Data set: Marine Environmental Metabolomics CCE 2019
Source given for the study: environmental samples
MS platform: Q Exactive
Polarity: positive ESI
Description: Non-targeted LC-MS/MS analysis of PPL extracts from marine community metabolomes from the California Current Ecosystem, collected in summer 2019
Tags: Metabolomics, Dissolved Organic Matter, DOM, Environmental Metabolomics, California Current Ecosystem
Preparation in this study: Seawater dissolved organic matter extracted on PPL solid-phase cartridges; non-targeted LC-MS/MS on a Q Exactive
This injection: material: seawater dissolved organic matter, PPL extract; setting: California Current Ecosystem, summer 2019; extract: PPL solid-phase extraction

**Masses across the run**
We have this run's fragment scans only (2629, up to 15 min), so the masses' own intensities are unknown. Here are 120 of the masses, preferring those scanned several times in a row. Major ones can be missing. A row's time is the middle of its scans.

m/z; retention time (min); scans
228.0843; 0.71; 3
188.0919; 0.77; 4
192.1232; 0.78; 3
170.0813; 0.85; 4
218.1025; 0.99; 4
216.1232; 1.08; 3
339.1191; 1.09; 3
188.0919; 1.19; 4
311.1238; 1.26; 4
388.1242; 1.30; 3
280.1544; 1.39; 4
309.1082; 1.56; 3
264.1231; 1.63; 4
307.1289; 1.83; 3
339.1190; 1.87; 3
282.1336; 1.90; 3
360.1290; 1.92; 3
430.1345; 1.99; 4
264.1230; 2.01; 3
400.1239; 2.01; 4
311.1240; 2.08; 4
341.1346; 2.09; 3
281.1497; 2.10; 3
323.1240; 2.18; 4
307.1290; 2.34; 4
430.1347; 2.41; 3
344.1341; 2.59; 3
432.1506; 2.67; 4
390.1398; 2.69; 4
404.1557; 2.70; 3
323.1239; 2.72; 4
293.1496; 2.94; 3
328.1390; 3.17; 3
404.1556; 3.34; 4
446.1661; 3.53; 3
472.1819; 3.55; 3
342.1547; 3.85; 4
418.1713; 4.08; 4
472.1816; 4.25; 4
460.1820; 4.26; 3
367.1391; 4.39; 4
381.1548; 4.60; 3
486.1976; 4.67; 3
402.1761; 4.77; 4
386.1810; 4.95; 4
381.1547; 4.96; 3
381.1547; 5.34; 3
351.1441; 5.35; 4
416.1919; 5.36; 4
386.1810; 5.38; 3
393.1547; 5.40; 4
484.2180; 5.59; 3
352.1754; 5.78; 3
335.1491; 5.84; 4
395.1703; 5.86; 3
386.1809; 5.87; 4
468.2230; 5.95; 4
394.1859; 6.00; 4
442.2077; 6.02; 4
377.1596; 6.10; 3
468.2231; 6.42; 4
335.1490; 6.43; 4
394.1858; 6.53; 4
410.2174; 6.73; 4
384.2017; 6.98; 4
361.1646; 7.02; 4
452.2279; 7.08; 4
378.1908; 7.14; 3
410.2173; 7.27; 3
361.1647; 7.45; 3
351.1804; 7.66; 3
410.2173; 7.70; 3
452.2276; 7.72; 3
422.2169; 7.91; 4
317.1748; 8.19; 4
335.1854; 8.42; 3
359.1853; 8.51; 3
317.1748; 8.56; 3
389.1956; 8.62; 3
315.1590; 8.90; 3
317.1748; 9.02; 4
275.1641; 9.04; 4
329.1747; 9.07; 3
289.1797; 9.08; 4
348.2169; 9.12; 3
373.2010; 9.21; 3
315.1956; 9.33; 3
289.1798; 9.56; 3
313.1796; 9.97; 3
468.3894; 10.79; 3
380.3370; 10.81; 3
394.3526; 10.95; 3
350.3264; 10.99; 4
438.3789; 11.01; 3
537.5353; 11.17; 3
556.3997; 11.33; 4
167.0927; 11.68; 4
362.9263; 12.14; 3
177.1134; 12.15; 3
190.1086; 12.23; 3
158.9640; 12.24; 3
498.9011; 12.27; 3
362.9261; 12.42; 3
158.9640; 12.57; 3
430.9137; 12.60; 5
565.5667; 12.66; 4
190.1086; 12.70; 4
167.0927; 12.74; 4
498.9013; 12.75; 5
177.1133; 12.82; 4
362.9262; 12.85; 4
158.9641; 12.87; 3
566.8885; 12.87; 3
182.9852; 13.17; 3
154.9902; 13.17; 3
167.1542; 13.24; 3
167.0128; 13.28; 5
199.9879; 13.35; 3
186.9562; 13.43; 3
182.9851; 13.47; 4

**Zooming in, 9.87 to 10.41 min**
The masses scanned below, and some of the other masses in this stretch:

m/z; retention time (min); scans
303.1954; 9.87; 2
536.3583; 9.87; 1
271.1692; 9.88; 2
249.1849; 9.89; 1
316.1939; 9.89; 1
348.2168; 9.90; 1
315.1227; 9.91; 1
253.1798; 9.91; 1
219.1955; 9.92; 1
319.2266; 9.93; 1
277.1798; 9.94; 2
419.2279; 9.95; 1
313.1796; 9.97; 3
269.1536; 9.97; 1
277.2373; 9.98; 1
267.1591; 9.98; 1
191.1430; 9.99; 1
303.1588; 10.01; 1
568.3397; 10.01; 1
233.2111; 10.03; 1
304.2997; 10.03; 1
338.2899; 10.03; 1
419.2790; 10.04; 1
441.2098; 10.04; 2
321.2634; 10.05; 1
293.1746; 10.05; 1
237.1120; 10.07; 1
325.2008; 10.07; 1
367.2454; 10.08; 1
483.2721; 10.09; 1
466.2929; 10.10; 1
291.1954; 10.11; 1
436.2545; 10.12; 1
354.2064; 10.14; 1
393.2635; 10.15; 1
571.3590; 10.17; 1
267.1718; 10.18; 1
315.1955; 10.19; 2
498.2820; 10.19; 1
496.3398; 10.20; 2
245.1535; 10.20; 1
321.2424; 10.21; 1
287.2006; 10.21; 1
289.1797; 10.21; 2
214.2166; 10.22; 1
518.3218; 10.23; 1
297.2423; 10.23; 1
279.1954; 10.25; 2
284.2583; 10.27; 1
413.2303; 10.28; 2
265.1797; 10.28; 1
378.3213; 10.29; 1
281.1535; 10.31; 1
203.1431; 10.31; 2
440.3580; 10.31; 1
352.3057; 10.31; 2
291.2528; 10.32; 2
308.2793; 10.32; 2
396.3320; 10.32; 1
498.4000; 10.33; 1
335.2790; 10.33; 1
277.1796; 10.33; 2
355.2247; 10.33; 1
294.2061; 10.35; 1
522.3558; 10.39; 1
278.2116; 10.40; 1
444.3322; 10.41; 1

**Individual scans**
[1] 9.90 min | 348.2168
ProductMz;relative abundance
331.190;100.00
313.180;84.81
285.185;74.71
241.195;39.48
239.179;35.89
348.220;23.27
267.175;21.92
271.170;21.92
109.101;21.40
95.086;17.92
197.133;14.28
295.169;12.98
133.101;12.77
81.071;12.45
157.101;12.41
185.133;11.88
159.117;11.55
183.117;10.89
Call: C20H30NO4+; most likely C20H26O4 as [M+NH4]+. No structure assigned.
Annotated peaks:
81.071 C6H9+
95.086 C7H11+
109.101 C8H13+
133.101 C10H13+
157.101 C12H13+
159.117 C12H15+
183.117 C14H15+
185.133 C14H17+
197.133 C15H17+
239.179 C18H23+
241.195 C18H25+
267.175 C19H23O+
271.170 C18H23O2+ loss of C2H7NO2
285.185 C19H25O2+ loss of CH5NO2
295.169 C20H23O2+ loss of 2 H2O + NH3
313.180 C20H25O3+ loss of H2O + NH3
348.220 C20H30NO4+ precursor

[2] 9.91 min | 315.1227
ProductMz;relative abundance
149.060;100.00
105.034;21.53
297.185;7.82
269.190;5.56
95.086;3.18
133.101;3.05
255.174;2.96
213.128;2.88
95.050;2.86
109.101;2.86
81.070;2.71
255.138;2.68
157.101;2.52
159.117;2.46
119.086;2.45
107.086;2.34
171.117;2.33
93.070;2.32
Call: Likely Diethylene glycol dibenzoate, O=C(OCCOCCOC(=O)c1ccccc1)c1ccccc1 or a close isomer (C18H18O5, [M+H]+).
Annotated peaks:
105.034 C7H5O+
149.060 C9H9O2+
Candidates for C18H18O5 [M+H]+, with the chance of each:
Diethylene glycol dibenzoate, O=C(OCCOCCOC(=O)c1ccccc1)c1ccccc1, p=0.30
not listed, p=0.70

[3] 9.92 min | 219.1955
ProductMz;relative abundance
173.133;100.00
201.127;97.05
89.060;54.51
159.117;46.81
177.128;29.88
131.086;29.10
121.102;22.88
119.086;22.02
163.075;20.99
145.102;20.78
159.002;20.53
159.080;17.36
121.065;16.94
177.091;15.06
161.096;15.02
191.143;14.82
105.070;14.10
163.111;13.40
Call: The ion is C12H27O3+. A better scan would help confirm this.

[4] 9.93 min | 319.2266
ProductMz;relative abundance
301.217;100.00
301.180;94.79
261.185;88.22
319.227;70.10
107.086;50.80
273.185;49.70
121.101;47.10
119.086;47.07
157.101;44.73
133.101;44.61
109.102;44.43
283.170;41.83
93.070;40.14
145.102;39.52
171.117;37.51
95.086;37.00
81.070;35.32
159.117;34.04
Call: The ion is C20H31O3+.
Annotated peaks:
81.070 C6H9+
93.070 C7H9+
95.086 C7H11+
107.086 C8H11+
109.102 C8H13+
119.086 C9H11+
121.101 C9H13+
133.101 C10H13+
157.101 C12H13+
159.117 C12H15+
171.117 C13H15+
261.185 C17H25O2+ loss of C3H6O
273.185 C18H25O2+ loss of C2H6O
301.217 C20H29O2+ loss of H2O
319.227 C20H31O3+ precursor
Candidates for C20H30O3 [M+H]+, with the chance of each:
Steviol, C=C1CC23CCC4C(C)(C(=O)O)CCCC4(C)C2CCC1(O)C3, p=0.13
not listed, p=0.87

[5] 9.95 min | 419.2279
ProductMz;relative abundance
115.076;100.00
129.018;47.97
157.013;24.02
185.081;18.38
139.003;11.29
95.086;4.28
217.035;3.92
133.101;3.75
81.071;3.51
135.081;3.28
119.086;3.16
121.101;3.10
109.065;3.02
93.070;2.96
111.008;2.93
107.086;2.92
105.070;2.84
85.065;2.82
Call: Tentatively CCCCOC(=O)COC(=O)CC(O)(CC(=O)OCCCC)C(=O)OCCCC or a related isomer (C20H34O9, [M+H]+).
Annotated peaks:
95.086 C7H11+
115.076 C6H11O2+
129.018 C5H5O4+
157.013 C6H5O5+
185.081 C9H13O4+

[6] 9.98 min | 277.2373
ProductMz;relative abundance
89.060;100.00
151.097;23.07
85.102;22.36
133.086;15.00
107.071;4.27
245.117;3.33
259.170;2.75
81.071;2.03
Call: Tentatively 2-[2-(2-nonoxyethoxy)ethoxy]ethanol, CCCCCCCCCOCCOCCOCCO (C15H32O4, [M+H]+). Class: Organooxygen compounds.
Annotated peaks:
85.102 C6H13+
107.071 C4H11O3+
151.097 C6H15O4+
Candidates for C15H32O4 [M+H]+, with the chance of each:
2-[2-(2-nonoxyethoxy)ethoxy]ethanol, CCCCCCCCCOCCOCCOCCO, p=0.58
not listed, p=0.42

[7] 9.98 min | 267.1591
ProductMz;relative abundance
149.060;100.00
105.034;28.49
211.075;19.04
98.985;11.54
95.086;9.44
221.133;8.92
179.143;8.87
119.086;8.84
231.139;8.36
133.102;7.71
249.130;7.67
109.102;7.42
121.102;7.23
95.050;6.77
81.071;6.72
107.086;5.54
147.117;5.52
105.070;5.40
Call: C15H23O4+; most likely C15H22O4 as [M+H]+. No structure assigned. Class: Benzene and substituted derivatives.
Annotated peaks:
81.071 C6H9+
95.050 C6H7O+
95.086 C7H11+
105.034 C7H5O+
105.070 C8H9+
107.086 C8H11+
109.102 C8H13+
119.086 C9H11+
121.102 C9H13+
133.102 C10H13+
147.117 C11H15+
149.060 C9H9O2+
179.143 C12H19O+ loss of C3H4O3
231.139 C15H19O2+ loss of 2 H2O
Candidates for C15H22O4 [M+H]+, with the chance of each:
2-(2-butoxyethoxy)ethyl benzoate, CCCCOCCOCCOC(=O)c1ccccc1, p=0.26
not listed, p=0.74

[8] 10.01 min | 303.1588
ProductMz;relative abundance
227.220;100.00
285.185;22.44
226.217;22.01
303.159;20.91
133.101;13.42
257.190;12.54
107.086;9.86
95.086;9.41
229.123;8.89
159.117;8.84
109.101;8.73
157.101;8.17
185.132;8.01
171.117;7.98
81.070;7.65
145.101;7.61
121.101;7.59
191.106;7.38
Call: Ion formula probably C18H23O4+. Some main peaks are unassigned, so the spectrum may be mixed.

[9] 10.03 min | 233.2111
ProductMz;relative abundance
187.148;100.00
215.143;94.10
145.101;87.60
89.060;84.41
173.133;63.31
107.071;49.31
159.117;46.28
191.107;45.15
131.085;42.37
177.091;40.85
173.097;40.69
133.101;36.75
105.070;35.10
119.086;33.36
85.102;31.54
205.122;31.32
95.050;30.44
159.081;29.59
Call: Ion formula probably C13H29O3+.

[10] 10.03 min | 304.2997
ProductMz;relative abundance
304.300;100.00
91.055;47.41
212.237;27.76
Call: [M]+ of C21H38N: Benzododecinium, CCCCCCCCCCCC[N+](C)(C)Cc1ccccc1, or an isomer much like it. Class: Benzene and substituted derivatives.
Annotated peaks:
91.055 C7H7+
212.237 C14H30N+ loss of C7H8
304.300 C21H38N+ precursor

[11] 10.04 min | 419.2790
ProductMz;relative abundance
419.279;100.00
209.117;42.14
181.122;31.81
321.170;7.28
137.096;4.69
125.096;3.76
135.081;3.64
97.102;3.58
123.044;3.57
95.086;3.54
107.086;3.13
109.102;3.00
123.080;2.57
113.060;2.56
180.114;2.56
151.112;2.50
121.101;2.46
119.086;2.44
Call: Likely smenopyrone, CCc1oc(C(C)C(O)C(C)C2=C(C)C(=O)C(C)C(C(C)CC)O2)c(C)c(=O)c1C or a close isomer (C25H38O5, [M+H]+). Class: Prenol lipids.
Annotated peaks:
95.086 C7H11+
97.102 C7H13+
107.086 C8H11+
109.102 C8H13+
113.060 C6H9O2+
119.086 C9H11+
121.101 C9H13+
123.044 C7H7O2+
123.080 C8H11O+
125.096 C8H13O+
135.081 C9H11O+
137.096 C9H13O+
151.112 C10H15O+
181.122 C11H17O2+
209.117 C12H17O3+
419.279 C25H39O5+ precursor
Candidates for C25H38O5 [M+H]+, with the chance of each:
smenopyrone, CCc1oc(C(C)C(O)C(C)C2=C(C)C(=O)C(C)C(C(C)CC)O2)c(C)c(=O)c1C, p=0.40
not listed, p=0.60

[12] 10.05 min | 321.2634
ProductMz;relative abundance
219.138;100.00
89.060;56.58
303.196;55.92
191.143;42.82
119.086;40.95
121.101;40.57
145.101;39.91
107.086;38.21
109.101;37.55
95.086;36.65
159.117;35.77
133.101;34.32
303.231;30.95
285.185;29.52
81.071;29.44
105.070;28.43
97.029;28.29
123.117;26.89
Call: C17H37O5+; most likely C17H36O5 as [M+H]+. No structure assigned. Class: Organooxygen compounds. A better scan would help confirm this.
Annotated peaks:
81.071 C6H9+
95.086 C7H11+
97.029 C5H5O2+
105.070 C8H9+
107.086 C8H11+
109.101 C8H13+
119.086 C9H11+
121.101 C9H13+
123.117 C9H15+
133.101 C10H13+
159.117 C12H15+
Candidates for C17H36O5 [M+H]+, with the chance of each:
2-[2-[2-(2-nonoxyethoxy)ethoxy]ethoxy]ethanol, CCCCCCCCCOCCOCCOCCOCCO, p=0.24
not listed, p=0.76

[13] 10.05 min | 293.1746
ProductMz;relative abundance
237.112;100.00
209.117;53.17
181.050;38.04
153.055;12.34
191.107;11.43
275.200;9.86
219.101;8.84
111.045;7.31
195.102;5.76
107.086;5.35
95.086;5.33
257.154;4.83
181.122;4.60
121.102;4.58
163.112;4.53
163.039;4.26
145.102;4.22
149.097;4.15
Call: C17H25O4+; most likely C17H24O4 as [M+H]+. No structure assigned.
Annotated peaks:
95.086 C7H11+
107.086 C8H11+
111.045 C6H7O2+
121.102 C9H13+
149.097 C10H13O+
153.055 C8H9O3+
163.039 C9H7O3+
163.112 C11H15O+
181.050 C9H9O4+
191.107 C12H15O2+
195.102 C11H15O3+ loss of C6H10O
209.117 C12H17O3+ loss of C5H8O
237.112 C13H17O4+ loss of C4H8
257.154 C17H21O2+ loss of 2 H2O

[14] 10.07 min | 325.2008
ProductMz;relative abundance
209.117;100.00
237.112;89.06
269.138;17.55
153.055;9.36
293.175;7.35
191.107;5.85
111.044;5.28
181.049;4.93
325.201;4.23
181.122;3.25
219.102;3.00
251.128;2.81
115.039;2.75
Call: C18H29O5+; most likely C18H28O5 as [M+H]+. No structure assigned.
Annotated peaks:
111.044 C6H7O2+
153.055 C8H9O3+
181.049 C9H9O4+
191.107 C12H15O2+
209.117 C12H17O3+
237.112 C13H17O4+ loss of C5H12O
269.138 C14H21O5+ loss of C4H8
325.201 C18H29O5+ precursor

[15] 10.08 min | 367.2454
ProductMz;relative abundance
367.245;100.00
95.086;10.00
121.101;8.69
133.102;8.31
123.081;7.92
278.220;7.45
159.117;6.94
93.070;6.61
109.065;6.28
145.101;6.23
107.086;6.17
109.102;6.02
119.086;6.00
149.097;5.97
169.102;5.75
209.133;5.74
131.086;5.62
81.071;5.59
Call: C19H36NaO5+; most likely C19H36O5 as [M+Na]+. No structure assigned. This ion alone may not settle the call.
Annotated peaks:
81.071 C6H9+
93.070 C7H9+
95.086 C7H11+
107.086 C8H11+
109.065 C7H9O+
109.102 C8H13+
119.086 C9H11+
121.101 C9H13+
123.081 C8H11O+
131.086 C10H11+
133.102 C10H13+
149.097 C10H13O+
159.117 C12H15+
169.102 C13H13+
367.245 C19H36NaO5+ precursor

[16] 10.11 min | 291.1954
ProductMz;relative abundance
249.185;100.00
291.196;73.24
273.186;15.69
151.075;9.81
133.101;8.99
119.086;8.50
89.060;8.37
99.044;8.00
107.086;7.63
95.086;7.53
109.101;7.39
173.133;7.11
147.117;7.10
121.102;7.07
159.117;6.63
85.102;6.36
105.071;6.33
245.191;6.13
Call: C18H27O3+; most likely C18H26O3 as [M+H]+. No structure assigned.
Annotated peaks:
85.102 C6H13+
95.086 C7H11+
99.044 C5H7O2+
105.071 C8H9+
107.086 C8H11+
109.101 C8H13+
119.086 C9H11+
121.102 C9H13+
133.101 C10H13+
147.117 C11H15+
151.075 C9H11O2+
159.117 C12H15+
173.133 C13H17+
245.191 C17H25O+ loss of CH2O2
249.185 C16H25O2+ loss of C2H2O
273.186 C18H25O2+ loss of H2O
291.196 C18H27O3+ precursor

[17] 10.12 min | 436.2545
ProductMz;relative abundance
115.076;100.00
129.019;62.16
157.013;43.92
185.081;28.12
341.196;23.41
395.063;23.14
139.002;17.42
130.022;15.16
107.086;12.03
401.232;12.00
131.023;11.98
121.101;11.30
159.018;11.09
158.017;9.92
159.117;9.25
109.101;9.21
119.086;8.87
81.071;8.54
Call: Ion formula probably C20H38NO9+. This ion alone may not settle the call.
Annotated peaks:
81.071 C6H9+
107.086 C8H11+
109.101 C8H13+
115.076 C6H11O2+
119.086 C9H11+
121.101 C9H13+
129.019 C5H5O4+
157.013 C6H5O5+
159.117 C12H15+
185.081 C9H13O4+
341.196 C18H29O6+

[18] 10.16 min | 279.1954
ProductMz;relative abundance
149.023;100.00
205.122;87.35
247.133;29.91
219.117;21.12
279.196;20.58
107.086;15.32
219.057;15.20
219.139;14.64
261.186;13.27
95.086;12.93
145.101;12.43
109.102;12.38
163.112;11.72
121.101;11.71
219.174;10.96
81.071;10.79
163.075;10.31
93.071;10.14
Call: The ion is C17H27O3+.
Annotated peaks:
81.071 C6H9+
93.071 C7H9+
95.086 C7H11+
107.086 C8H11+
109.102 C8H13+
121.101 C9H13+
163.075 C10H11O2+
163.112 C11H15O+
205.122 C13H17O2+ loss of C4H10O
219.139 C14H19O2+ loss of C3H8O
219.174 C15H23O+ loss of C2H4O2
261.186 C17H25O2+ loss of H2O
279.196 C17H27O3+ precursor

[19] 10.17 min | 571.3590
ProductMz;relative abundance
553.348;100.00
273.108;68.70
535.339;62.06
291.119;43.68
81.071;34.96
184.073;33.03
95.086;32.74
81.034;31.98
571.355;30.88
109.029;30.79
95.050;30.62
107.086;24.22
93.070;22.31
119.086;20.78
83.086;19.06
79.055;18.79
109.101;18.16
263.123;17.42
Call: Ion formula probably C30H53NO7P+. What was isolated is the M+1 isotope of that ion.

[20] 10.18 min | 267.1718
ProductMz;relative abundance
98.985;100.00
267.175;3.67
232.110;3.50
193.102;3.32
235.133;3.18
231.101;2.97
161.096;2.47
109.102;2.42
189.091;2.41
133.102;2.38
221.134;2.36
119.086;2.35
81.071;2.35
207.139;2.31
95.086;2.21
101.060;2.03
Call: Tentatively Tributyl phosphate, CCCCOP(=O)(OCCCC)OCCCC (C12H27O4P, [M+H]+). Class: Organic phosphoric acids and derivatives.
Annotated peaks:
98.985 H4O4P+
267.175 C12H28O4P+ precursor
Candidates for C12H27O4P [M+H]+, with the chance of each:
Tributyl phosphate, CCCCOP(=O)(OCCCC)OCCCC, p=0.56
Triisobutyl phosphate, CC(C)COP(=O)(OCC(C)C)OCC(C)C, p=0.05
not listed, p=0.39

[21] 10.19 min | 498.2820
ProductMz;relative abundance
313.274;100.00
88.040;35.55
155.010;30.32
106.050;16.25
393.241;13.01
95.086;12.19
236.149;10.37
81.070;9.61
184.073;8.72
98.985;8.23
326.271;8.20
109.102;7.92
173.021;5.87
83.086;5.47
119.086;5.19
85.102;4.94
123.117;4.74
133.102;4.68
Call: A weak lead: LPS 16:0, C22H44NO9P, [M+H]+.
Annotated peaks:
81.070 C6H9+
83.086 C6H11+
85.102 C6H13+
88.040 C3H6NO2+
95.086 C7H11+
98.985 H4O4P+
106.050 C3H8NO3+
109.102 C8H13+
119.086 C9H11+
123.117 C9H15+
133.102 C10H13+
155.010 C3H8O5P+
173.021 C3H10O6P+
184.073 C5H15NO4P+
313.274 C19H37O3+
326.271 C19H36NO3+
393.241 C19H38O6P+

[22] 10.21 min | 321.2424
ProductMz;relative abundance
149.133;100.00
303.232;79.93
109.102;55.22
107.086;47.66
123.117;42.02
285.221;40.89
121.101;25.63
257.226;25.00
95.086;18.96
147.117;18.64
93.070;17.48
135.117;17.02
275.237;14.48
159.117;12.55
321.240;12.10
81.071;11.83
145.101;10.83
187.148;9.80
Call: C20H33O3+; most likely C20H32O3 as [M+H]+. No structure assigned. Class: Prenol lipids.
Annotated peaks:
81.071 C6H9+
93.070 C7H9+
95.086 C7H11+
107.086 C8H11+
109.102 C8H13+
121.101 C9H13+
123.117 C9H15+
135.117 C10H15+
147.117 C11H15+
149.133 C11H17+
159.117 C12H15+
187.148 C14H19+
257.226 C19H29+ loss of CH2O2 + H2O
275.237 C19H31O+ loss of CH2O2
321.240 C20H33O3+ precursor

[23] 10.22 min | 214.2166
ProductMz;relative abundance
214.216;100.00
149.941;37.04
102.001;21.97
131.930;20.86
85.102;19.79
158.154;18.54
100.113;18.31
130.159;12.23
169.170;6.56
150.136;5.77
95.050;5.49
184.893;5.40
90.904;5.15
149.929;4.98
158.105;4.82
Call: Ion formula probably C13H28NO+.

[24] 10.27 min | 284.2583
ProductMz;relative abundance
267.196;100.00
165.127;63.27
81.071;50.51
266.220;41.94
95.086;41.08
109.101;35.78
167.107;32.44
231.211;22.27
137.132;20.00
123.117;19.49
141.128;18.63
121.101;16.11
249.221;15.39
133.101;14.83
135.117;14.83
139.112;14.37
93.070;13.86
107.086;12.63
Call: The ion is C17H34NO2+.
Annotated peaks:
81.071 C6H9+
93.070 C7H9+
95.086 C7H11+
107.086 C8H11+
109.101 C8H13+
121.101 C9H13+
123.117 C9H15+
133.101 C10H13+
135.117 C10H15+
137.132 C10H17+
139.112 C9H15O+
141.128 C9H17O+
231.211 C17H27+ loss of 2 H2O + NH3
249.221 C17H29O+ loss of H2O + NH3

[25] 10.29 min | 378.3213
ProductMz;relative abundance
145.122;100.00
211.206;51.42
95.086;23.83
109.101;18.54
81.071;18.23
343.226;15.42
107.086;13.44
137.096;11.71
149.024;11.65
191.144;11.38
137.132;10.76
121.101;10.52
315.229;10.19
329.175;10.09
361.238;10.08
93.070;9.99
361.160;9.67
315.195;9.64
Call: C20H44NO5+; most likely C20H40O5 as [M+NH4]+. No structure assigned.
Annotated peaks:
81.071 C6H9+
93.070 C7H9+
95.086 C7H11+
107.086 C8H11+
109.101 C8H13+
121.101 C9H13+
137.096 C9H13O+
137.132 C10H17+
145.122 C8H17O2+
191.144 C13H19O+

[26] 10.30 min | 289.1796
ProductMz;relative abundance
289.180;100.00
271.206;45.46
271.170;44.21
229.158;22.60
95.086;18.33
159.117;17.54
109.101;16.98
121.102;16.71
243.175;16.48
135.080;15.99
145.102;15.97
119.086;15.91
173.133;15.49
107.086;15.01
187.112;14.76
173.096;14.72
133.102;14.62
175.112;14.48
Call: The ion is C18H25O3+.
Annotated peaks:
95.086 C7H11+
107.086 C8H11+
109.101 C8H13+
119.086 C9H11+
121.102 C9H13+
133.102 C10H13+
135.080 C9H11O+
159.117 C12H15+
173.133 C13H17+
175.112 C12H15O+
187.112 C13H15O+
243.175 C17H23O+ loss of CH2O2
271.170 C18H23O2+ loss of H2O
289.180 C18H25O3+ precursor

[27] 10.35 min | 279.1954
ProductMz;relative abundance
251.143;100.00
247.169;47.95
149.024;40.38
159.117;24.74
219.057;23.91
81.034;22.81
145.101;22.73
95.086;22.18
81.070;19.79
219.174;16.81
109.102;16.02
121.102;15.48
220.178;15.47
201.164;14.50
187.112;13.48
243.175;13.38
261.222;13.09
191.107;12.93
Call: The ion is C17H27O3+.
Annotated peaks:
81.034 C5H5O+
81.070 C6H9+
95.086 C7H11+
109.102 C8H13+
121.102 C9H13+
159.117 C12H15+
191.107 C12H15O2+ loss of C5H12O
201.164 C15H21+ loss of C2H6O3
243.175 C17H23O+ loss of 2 H2O
247.169 C16H23O2+ loss of CH4O

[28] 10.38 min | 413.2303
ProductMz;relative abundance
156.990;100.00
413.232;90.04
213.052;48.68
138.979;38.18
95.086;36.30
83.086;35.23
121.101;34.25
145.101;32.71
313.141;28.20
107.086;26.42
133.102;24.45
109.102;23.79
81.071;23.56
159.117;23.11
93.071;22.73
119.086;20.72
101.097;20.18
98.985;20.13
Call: Ion formula probably C18H38O8P+.
Annotated peaks:
81.071 C6H9+
83.086 C6H11+
93.071 C7H9+
95.086 C7H11+
98.985 H4O4P+
101.097 C6H13O+
107.086 C8H11+
109.102 C8H13+
119.086 C9H11+
121.101 C9H13+
133.102 C10H13+
138.979 C2H4O5P+
156.990 C2H6O6P+
159.117 C12H15+
213.052 C6H14O6P+
413.232 C18H38O8P+ precursor

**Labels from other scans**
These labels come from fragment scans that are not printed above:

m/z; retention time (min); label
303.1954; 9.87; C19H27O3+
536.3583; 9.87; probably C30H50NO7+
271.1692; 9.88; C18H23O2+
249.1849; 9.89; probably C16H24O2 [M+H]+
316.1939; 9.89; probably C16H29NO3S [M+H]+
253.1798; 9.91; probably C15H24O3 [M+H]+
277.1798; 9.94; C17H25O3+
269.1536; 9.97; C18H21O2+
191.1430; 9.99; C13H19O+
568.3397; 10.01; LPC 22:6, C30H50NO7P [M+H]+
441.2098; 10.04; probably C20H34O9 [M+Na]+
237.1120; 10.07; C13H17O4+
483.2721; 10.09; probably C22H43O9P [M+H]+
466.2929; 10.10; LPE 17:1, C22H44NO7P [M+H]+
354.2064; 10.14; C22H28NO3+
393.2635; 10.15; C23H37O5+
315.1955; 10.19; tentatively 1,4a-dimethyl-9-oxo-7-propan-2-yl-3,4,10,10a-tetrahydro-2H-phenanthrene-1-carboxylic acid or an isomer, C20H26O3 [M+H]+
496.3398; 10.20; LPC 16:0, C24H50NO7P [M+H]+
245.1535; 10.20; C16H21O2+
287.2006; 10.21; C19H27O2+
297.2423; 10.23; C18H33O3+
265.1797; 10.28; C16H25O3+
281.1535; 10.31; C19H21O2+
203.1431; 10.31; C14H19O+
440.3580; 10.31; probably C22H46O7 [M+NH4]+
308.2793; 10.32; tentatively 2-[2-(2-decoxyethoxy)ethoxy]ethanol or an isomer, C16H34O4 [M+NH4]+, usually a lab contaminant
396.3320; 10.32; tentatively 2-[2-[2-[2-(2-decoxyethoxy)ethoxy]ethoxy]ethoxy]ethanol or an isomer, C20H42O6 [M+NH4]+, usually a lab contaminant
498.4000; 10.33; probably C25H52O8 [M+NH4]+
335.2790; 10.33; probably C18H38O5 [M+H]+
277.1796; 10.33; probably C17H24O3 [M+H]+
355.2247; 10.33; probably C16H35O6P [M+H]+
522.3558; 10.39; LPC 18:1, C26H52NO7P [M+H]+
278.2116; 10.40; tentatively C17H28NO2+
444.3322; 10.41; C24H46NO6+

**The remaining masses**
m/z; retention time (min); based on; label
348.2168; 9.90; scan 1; probably C20H26O4 [M+NH4]+
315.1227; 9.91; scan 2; likely Diethylene glycol dibenzoate or an isomer, C18H18O5 [M+H]+, usually a lab contaminant
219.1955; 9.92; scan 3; probably C12H27O3+
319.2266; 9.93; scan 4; C20H31O3+
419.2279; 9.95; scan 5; tentatively CCCCOC(=O)COC(=O)CC(O)(CC(=O)OCCCC)C(=O)OCCCC or an isomer, C20H34O9 [M+H]+, usually a lab contaminant
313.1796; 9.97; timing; probably [M+H-H2O]+ of the molecule that gives 348.2168 (C20H26O4)
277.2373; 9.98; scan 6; tentatively 2-[2-(2-nonoxyethoxy)ethoxy]ethanol, C15H32O4 [M+H]+, usually a lab contaminant
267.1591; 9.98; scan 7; probably C15H22O4 [M+H]+
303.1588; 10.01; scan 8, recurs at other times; tentatively C18H23O4+ (the spectrum may be mixed) (perhaps background, or a peak's tail)
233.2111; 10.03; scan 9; tentatively C13H29O3+
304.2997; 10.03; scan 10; Benzododecinium or an isomer, C21H38N [M]+, usually a lab contaminant
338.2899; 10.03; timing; probably [M+NH4]+ of the molecule that gives 321.2634 (C17H36O5)
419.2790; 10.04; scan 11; likely smenopyrone or an isomer, C25H38O5 [M+H]+
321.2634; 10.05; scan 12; probably C17H36O5 [M+H]+
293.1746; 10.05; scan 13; probably C17H24O4 [M+H]+
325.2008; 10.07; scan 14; probably C18H28O5 [M+H]+
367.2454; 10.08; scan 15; probably C19H36O5 [M+Na]+
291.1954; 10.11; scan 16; probably C18H26O3 [M+H]+
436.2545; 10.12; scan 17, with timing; probably [M+NH4]+ of the molecule that gives 441.2098 (C20H34O9)
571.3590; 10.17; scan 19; perhaps an isotope peak of C30H53NO7P+
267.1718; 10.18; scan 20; tentatively Tributyl phosphate, C12H27O4P [M+H]+, usually a lab contaminant
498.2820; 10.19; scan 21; tentatively LPS 16:0, C22H44NO9P [M+H]+
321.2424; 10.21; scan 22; probably C20H32O3 [M+H]+
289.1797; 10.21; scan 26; C18H25O3+
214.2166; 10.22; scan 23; tentatively C13H28NO+
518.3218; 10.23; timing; probably [M+Na]+ of the molecule that gives 496.3398 (LPC 16:0)
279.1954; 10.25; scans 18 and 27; C17H27O3+
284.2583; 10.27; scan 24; C17H34NO2+
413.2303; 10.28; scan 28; tentatively C18H38O8P+
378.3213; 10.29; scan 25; probably C20H40O5 [M+NH4]+
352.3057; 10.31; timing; probably [M+NH4]+ of the molecule that gives 335.2790 (C18H38O5)
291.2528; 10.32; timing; probably [M+H]+ of the molecule that gives 308.2793 (tentatively 2-[2-(2-decoxyethoxy)ethoxy]ethanol or an isomer), usually a lab contaminant
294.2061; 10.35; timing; probably [M+NH4]+ of the molecule that gives 277.1796 (C17H24O3)

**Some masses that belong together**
- At 9.90 min, 2 masses probably come from one molecule, C20H26O4: 348.2168 [M+NH4]+ and 313.1796 [M+H-H2O]+.
- At 10.04 min, 2 masses probably come from one molecule, C20H34O9: 441.2098 [M+Na]+ and 436.2545 [M+NH4]+.
- At 10.05 min, 2 masses probably come from one molecule, C17H36O5: 321.2634 [M+H]+ and 338.2899 [M+NH4]+.
- At 10.20 min, 2 masses probably come from one molecule, LPC 16:0 (C24H50NO7P): 496.3398 [M+H]+ and 518.3218 [M+Na]+.
- At 10.32 min, 2 masses probably come from one molecule, tentatively 2-[2-(2-decoxyethoxy)ethoxy]ethanol or an isomer (C16H34O4), usually a lab contaminant: 308.2793 [M+NH4]+ and 291.2528 [M+H]+.
- At 10.33 min, 2 masses probably come from one molecule, C18H38O5: 335.2790 [M+H]+ and 352.3057 [M+NH4]+.
- At 10.33 min, 2 masses probably come from one molecule, C17H24O3: 277.1796 [M+H]+ and 294.2061 [M+NH4]+.